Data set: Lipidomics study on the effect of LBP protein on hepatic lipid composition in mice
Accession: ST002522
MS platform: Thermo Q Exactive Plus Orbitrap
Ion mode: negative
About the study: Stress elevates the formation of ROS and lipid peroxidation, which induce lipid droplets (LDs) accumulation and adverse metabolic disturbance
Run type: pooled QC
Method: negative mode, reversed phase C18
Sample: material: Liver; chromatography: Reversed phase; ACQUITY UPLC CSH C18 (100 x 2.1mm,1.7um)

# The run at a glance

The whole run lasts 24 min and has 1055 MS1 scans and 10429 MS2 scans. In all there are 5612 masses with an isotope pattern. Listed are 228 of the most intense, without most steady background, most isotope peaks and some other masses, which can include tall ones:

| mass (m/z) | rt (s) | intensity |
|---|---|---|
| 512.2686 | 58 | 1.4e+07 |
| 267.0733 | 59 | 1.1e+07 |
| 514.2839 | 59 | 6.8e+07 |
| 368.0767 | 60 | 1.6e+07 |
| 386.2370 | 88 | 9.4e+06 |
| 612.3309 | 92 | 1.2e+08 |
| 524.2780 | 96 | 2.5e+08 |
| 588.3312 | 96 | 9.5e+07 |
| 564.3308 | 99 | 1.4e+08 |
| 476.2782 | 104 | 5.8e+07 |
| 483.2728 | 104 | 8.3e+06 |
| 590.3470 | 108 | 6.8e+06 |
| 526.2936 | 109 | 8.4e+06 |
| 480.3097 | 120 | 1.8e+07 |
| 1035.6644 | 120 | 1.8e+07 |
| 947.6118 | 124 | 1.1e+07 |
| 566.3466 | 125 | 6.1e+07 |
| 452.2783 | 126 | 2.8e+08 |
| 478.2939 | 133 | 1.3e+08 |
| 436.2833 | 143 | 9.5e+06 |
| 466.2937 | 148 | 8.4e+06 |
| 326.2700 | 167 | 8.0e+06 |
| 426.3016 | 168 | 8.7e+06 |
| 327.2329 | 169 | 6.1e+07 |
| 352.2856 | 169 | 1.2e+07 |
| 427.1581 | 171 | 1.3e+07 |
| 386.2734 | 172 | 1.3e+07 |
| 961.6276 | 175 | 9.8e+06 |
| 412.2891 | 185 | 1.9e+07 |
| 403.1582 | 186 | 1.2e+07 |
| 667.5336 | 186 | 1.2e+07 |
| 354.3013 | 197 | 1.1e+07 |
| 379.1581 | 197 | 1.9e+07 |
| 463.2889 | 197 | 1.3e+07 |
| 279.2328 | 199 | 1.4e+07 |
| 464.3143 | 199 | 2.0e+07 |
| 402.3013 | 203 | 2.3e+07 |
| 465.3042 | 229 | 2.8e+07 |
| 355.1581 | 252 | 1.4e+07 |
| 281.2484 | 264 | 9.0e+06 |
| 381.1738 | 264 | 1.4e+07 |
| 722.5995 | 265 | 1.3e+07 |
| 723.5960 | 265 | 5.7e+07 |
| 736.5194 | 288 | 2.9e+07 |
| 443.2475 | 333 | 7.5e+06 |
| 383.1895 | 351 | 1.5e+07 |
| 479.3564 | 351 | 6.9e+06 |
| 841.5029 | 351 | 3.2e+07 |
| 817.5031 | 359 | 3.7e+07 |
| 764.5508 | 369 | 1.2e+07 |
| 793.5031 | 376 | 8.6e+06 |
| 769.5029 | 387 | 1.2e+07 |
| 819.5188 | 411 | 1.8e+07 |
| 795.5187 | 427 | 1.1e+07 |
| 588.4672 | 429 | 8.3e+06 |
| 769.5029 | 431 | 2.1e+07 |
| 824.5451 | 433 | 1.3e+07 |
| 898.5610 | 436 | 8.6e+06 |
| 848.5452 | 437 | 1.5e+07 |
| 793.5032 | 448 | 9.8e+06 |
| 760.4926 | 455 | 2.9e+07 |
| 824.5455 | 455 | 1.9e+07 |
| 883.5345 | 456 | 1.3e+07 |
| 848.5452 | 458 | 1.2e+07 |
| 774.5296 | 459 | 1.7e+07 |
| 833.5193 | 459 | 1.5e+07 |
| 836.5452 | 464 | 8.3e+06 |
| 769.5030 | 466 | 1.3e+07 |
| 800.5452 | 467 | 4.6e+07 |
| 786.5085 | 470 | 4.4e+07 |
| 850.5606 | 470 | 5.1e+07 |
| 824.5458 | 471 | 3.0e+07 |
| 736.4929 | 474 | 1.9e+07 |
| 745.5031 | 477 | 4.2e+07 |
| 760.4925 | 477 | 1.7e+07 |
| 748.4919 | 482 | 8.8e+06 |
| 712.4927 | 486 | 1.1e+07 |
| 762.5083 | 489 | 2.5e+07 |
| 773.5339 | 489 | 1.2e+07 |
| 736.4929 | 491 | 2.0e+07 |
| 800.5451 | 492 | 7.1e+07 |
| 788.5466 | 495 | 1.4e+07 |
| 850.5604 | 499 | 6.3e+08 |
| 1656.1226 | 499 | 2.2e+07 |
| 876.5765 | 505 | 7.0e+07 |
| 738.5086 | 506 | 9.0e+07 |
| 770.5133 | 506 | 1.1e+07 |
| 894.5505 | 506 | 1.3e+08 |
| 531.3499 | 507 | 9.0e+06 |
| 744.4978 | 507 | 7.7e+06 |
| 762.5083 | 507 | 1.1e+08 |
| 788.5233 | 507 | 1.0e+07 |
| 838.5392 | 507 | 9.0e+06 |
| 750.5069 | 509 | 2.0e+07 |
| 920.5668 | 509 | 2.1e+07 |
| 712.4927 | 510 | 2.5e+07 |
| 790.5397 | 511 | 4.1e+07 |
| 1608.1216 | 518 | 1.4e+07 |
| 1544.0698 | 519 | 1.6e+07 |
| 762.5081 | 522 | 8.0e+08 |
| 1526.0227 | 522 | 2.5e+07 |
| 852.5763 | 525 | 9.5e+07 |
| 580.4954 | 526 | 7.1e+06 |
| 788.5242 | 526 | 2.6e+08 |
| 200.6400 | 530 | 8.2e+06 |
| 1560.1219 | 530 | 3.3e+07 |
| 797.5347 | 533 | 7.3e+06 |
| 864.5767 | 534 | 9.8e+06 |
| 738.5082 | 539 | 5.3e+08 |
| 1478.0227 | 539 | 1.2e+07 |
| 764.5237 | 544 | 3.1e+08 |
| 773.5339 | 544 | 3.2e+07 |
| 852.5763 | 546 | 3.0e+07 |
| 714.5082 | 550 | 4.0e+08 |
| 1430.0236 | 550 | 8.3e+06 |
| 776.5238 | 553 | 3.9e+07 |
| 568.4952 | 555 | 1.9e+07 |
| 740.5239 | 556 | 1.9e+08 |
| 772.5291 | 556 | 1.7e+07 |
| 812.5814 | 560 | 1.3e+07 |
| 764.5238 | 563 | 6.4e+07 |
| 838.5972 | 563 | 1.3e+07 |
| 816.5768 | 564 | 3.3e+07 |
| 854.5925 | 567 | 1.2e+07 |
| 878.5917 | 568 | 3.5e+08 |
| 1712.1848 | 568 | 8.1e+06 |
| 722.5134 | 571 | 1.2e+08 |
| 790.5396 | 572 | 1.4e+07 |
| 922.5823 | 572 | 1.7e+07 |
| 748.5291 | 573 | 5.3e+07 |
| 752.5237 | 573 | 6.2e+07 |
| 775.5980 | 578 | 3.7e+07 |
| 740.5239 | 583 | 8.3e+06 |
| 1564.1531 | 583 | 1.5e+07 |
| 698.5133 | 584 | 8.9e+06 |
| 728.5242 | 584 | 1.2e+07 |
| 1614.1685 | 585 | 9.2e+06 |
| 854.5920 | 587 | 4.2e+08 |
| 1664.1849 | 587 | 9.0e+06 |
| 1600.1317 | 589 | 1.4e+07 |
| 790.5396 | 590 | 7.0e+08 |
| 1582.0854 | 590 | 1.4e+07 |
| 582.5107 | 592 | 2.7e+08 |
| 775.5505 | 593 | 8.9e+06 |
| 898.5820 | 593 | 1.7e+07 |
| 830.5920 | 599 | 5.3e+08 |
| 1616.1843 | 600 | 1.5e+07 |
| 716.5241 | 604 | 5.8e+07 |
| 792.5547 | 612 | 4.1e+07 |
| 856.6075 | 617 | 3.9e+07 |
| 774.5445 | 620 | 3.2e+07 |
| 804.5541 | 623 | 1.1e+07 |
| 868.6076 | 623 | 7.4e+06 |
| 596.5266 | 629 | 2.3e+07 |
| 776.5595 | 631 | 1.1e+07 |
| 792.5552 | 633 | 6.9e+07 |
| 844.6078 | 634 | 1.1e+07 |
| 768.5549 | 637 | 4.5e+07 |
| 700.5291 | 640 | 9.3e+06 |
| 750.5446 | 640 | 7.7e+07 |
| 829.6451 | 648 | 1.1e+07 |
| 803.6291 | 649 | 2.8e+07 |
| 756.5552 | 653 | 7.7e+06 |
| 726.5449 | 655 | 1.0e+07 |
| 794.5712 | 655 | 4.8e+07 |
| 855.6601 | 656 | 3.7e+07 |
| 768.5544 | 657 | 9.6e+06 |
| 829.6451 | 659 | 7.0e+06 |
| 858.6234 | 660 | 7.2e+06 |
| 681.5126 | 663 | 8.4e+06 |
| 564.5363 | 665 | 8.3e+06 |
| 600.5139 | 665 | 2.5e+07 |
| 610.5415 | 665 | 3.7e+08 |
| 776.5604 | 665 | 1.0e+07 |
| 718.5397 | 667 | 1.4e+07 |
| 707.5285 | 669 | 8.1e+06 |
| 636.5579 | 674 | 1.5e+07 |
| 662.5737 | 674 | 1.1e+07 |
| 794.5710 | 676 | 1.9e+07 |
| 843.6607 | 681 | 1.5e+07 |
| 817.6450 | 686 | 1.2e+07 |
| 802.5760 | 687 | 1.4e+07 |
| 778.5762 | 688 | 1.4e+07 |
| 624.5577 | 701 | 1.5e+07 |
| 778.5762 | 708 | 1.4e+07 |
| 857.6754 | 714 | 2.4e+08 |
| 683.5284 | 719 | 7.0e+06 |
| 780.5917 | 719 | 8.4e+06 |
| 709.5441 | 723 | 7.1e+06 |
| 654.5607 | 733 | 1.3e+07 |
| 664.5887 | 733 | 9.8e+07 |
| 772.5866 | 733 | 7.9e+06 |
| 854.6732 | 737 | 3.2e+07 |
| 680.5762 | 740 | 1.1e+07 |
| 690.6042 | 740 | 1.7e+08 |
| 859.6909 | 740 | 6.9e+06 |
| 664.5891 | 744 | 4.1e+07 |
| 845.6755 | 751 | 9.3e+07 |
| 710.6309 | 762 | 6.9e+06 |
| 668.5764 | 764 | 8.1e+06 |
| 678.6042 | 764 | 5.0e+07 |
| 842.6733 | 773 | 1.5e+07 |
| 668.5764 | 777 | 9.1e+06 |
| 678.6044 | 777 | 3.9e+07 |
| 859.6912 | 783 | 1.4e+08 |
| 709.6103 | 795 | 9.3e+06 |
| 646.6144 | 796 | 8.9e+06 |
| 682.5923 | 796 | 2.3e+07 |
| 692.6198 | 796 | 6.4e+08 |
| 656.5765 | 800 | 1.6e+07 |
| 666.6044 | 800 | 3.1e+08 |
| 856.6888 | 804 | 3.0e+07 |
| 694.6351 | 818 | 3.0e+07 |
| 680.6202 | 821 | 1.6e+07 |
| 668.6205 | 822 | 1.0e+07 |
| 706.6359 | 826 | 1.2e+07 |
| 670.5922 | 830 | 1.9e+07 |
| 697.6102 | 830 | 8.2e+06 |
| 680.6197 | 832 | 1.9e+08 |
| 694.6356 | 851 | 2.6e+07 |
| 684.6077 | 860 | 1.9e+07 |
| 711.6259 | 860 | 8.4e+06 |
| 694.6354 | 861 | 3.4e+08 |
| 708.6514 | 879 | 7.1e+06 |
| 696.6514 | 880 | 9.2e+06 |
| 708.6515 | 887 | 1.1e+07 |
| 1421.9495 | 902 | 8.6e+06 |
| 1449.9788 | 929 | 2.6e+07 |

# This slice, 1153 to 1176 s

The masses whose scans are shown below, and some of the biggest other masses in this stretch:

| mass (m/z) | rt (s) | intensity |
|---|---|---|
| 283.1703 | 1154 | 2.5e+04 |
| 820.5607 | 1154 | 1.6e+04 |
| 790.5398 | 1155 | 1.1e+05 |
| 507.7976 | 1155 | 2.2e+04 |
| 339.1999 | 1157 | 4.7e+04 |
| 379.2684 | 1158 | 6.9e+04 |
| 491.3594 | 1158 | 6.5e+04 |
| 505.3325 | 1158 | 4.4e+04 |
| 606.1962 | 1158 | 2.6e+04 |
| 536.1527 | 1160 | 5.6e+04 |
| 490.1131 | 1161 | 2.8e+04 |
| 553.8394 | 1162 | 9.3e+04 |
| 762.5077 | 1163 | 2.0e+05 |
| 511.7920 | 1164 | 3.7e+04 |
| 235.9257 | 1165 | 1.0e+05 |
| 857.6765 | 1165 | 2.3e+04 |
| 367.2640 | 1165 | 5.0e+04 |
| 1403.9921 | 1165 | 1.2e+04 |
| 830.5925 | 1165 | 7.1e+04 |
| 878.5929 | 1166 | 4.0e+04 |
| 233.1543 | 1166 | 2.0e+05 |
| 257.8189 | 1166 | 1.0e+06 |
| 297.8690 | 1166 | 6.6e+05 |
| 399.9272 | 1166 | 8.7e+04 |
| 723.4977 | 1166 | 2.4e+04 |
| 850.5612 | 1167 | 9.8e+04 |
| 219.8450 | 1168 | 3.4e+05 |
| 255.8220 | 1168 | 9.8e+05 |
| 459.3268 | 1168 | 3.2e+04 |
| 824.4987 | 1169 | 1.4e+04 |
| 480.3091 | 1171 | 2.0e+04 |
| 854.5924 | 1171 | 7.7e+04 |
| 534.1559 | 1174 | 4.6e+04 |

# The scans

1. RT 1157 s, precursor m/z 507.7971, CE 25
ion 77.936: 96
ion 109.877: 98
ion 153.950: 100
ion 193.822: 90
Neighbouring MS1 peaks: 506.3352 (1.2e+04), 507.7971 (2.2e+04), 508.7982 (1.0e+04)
Likely inorganic or metal-containing ion.

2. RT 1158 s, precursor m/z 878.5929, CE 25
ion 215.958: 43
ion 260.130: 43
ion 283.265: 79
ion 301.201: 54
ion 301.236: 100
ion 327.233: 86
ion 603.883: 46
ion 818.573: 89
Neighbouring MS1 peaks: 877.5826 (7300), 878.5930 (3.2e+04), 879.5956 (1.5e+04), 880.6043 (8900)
Lipid: PC 18:0_22:6 (C48H84NO8P, [M+HCOO]-).
Peaks: m/z 327.233 C22H31O2-; m/z 301.201 C16H29O5-; m/z 283.265 C18H35O2-

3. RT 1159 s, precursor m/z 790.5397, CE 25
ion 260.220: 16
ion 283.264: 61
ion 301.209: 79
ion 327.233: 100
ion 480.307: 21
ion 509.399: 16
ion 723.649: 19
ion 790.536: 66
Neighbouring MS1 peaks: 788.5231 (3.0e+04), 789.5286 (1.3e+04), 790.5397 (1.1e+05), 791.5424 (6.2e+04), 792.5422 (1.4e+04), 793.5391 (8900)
[M-H]- of PE 40:6, C45H78NO8P.
Peaks: m/z 790.536 C45H77NO8P- (precursor); m/z 327.233 C22H31O2-; m/z 283.264 C18H35O2-

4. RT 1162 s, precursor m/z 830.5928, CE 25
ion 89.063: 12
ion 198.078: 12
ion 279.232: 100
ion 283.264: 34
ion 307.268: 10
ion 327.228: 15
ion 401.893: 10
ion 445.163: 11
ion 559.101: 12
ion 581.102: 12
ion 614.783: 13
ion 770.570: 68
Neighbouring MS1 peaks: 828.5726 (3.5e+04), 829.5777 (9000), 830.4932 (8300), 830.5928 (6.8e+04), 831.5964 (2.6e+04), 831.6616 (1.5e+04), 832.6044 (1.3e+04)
[M+HCOO]- of PC 18:0_18:2, C44H84NO8P (rule-based lipid annotation).
Peaks: m/z 770.570 C43H81NO8P-; m/z 445.163 C20H30O9P-; m/z 283.264 C18H35O2-; m/z 279.232 C18H31O2-

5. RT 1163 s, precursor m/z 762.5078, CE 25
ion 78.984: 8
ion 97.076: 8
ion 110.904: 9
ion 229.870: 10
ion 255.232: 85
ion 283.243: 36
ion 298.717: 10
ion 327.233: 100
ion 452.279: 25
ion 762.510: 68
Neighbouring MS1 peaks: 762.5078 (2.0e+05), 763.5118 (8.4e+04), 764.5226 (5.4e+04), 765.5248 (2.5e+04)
Ion C43H73NO8P-, likely [M-H]- of C43H74NO8P; structure open. Likely class: Glycerophospholipids.
Peaks: m/z 762.510 C43H73NO8P- (precursor); m/z 327.233 C22H31O2-; m/z 283.243 C21H31-; m/z 255.232 C16H31O2-

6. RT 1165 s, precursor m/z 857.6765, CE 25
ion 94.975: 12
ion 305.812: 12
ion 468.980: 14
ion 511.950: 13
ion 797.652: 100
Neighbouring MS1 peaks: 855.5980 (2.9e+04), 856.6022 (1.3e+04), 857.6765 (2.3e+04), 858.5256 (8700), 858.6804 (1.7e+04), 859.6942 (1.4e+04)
Probably SM 41:2;O2, C46H91N2O6P, as [M+CH3COO]-.
Peaks: m/z 797.652 C46H90N2O6P-

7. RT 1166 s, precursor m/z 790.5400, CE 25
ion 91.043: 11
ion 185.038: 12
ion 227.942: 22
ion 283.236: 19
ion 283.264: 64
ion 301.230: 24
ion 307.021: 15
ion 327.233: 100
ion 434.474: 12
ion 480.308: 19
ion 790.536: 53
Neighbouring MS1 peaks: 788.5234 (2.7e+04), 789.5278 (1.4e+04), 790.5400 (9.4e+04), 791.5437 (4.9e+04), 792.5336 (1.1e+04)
Ion C45H77NO8P-, likely [M-H]- of C45H78NO8P; structure open. Likely class: Glycerophospholipids.
Peaks: m/z 790.536 C45H77NO8P- (precursor); m/z 480.308 C23H47NO7P-; m/z 327.233 C22H31O2-; m/z 283.264 C18H35O2-; m/z 185.038 C8H10O3P-; m/z 91.043 C6H5N-•

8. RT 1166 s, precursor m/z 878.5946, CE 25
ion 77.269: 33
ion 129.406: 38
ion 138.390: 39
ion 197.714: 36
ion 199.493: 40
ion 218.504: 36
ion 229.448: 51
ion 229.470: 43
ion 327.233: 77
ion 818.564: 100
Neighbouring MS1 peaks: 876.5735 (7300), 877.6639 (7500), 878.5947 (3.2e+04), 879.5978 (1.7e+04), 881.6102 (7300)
Best ion formula, uncertain: C49H85NO10P-. Much of the strong signal is not assigned to this ion.

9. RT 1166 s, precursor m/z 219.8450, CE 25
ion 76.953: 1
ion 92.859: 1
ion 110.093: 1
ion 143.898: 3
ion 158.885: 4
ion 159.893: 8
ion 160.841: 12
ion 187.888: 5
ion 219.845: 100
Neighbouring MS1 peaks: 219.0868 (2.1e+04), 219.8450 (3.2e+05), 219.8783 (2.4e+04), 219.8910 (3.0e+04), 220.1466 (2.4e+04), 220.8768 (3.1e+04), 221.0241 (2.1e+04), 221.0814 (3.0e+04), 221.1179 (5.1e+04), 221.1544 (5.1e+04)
Likely inorganic or metal-containing ion.

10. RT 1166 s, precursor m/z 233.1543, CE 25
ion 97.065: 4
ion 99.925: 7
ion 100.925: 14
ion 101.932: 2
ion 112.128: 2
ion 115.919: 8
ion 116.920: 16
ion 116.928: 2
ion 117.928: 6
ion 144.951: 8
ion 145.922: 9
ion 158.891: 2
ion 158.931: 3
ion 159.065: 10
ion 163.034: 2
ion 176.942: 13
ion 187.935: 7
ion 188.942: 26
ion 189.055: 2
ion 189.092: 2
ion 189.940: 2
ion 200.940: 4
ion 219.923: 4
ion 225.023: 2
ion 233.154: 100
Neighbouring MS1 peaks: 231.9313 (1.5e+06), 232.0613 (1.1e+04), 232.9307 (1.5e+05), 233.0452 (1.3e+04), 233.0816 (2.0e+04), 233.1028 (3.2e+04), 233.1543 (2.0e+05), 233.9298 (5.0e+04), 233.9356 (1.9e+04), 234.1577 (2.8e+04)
Likely inorganic or metal-containing ion. The spectrum may be mixed.

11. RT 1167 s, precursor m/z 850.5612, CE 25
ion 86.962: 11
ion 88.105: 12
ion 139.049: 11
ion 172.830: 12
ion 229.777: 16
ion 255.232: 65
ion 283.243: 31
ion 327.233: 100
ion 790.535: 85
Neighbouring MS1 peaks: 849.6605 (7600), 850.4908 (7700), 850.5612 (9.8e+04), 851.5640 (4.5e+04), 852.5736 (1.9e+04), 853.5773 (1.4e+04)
PC 16:0_22:6, C46H80NO8P, [M+HCOO]-; phosphatidylcholine by its class-specific fragments.
Peaks: m/z 327.233 C22H31O2-; m/z 283.243 C21H31-; m/z 255.232 C16H31O2-

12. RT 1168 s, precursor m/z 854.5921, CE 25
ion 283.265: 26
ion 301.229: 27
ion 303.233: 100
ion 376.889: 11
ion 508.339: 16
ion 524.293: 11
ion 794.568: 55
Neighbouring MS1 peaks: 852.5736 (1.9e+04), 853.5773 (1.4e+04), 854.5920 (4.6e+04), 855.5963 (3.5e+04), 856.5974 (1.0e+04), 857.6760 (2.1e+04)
[M+HCOO]- of PC 18:0_20:4, C46H84NO8P (rule-based lipid annotation).
Peaks: m/z 794.568 C45H81NO8P-; m/z 508.339 C25H51NO7P-; m/z 303.233 C20H31O2-; m/z 283.265 C18H35O2-

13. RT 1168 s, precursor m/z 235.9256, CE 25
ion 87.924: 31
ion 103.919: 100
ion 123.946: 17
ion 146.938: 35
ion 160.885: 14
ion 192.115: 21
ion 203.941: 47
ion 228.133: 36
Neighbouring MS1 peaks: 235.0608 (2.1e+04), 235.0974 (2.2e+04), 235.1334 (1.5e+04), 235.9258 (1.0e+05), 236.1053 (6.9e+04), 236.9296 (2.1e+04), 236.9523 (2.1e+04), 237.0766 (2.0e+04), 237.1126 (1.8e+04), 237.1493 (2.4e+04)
Likely inorganic or metal-containing ion.

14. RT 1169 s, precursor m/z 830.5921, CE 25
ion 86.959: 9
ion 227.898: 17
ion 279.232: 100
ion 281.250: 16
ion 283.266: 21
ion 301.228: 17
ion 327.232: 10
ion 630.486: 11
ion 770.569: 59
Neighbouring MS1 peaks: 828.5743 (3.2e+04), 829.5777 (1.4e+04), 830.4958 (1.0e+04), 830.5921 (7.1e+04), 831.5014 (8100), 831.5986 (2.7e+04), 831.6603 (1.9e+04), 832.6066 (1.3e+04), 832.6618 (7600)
Ion C45H85NO10P-, likely [M+HCOO]- of C44H84NO8P; structure open. Likely class: Glycerophospholipids.
Peaks: m/z 770.569 C43H81NO8P-; m/z 630.486 C35H69NO6P-; m/z 327.232 C22H31O2-; m/z 279.232 C18H31O2-

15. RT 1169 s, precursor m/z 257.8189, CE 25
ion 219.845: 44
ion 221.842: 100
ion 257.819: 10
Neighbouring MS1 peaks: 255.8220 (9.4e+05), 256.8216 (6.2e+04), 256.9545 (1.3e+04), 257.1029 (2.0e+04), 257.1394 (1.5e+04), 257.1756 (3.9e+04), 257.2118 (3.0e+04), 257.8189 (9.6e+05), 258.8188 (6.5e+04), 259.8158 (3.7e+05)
Likely inorganic or metal-containing ion. A better scan would help confirm this.

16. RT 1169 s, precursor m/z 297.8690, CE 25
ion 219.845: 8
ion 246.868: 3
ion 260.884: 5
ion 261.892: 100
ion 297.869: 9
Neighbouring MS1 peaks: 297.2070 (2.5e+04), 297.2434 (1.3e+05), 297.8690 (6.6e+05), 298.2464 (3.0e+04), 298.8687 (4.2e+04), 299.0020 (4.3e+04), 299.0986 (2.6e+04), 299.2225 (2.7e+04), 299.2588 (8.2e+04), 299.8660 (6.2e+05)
Likely inorganic or metal-containing ion.

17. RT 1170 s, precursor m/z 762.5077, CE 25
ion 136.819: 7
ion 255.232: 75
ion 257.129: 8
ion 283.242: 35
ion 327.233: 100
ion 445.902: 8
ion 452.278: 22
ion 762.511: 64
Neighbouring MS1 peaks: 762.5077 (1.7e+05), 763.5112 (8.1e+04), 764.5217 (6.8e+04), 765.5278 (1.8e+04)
Ion C43H73NO8P-, likely [M-H]- of C43H74NO8P; structure open. Likely class: Glycerophospholipids.
Peaks: m/z 762.511 C43H73NO8P- (precursor); m/z 452.278 C21H43NO7P-; m/z 327.233 C22H31O2-; m/z 283.242 C21H31-; m/z 255.232 C16H31O2-

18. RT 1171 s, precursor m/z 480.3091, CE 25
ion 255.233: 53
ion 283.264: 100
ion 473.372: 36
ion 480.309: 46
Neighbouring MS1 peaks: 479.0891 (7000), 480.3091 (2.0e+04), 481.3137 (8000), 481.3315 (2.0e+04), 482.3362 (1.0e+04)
A weak lead: LPE 18:0, C23H48NO7P, [M-H]-.
Peaks: m/z 480.309 C23H47NO7P- (precursor); m/z 283.264 C18H35O2-; m/z 255.233 C16H31O2-

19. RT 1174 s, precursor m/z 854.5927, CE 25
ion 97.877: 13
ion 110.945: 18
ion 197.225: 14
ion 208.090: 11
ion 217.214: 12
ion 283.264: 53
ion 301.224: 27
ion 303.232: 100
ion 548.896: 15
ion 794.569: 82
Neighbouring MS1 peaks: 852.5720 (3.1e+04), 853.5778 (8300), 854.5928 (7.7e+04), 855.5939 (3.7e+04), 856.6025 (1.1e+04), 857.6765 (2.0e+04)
[M+HCOO]- of PC 18:0_20:4, C46H84NO8P (rule-based lipid annotation).
Peaks: m/z 794.569 C45H81NO8P-; m/z 303.232 C20H31O2-; m/z 283.264 C18H35O2-

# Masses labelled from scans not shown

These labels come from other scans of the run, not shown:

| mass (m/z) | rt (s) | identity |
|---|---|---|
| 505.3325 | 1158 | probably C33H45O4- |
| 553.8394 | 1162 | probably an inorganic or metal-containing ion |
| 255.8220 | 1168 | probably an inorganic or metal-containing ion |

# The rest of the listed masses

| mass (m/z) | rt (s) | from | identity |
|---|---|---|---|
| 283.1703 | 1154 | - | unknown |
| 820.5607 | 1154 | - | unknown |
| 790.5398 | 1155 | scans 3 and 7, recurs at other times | PE 40:6, C45H78NO8P [M-H]- (perhaps background, or a peak's tail) |
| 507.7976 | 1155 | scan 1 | probably an inorganic or metal-containing ion |
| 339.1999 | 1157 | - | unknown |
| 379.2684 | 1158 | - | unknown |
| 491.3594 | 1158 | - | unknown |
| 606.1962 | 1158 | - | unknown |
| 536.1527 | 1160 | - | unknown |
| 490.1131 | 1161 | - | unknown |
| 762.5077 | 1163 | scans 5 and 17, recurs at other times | probably C43H74NO8P [M-H]- (perhaps background, or a peak's tail) |
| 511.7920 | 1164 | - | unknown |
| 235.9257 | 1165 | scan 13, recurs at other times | probably an inorganic or metal-containing ion (perhaps background, or a peak's tail) |
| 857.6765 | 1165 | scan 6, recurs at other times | likely SM 41:2;O2, C46H91N2O6P [M+CH3COO]- (perhaps background, or a peak's tail) |
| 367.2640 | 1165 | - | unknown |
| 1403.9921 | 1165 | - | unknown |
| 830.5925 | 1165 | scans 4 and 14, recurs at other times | PC 18:0_18:2, C44H84NO8P [M+HCOO]- (perhaps background, or a peak's tail) |
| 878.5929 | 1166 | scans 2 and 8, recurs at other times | PC 18:0_22:6, C48H84NO8P [M+HCOO]- (perhaps background, or a peak's tail) |
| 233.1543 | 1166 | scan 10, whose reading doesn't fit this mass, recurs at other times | unknown (perhaps background, or a peak's tail) |
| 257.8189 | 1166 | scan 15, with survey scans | probably an isotope peak of 255.8220 |
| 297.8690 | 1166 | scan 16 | probably an inorganic or metal-containing ion |
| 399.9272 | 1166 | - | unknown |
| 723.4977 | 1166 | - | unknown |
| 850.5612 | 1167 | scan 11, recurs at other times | PC 16:0_22:6, C46H80NO8P [M+HCOO]- (perhaps background, or a peak's tail) |
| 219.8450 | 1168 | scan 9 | probably an inorganic or metal-containing ion |
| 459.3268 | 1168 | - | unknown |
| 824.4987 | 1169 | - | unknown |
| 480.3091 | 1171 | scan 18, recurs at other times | tentatively LPE 18:0, C23H48NO7P [M-H]- (perhaps background, or a peak's tail) |
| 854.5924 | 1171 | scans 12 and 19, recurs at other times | PC 18:0_20:4, C46H84NO8P [M+HCOO]- (perhaps background, or a peak's tail) |
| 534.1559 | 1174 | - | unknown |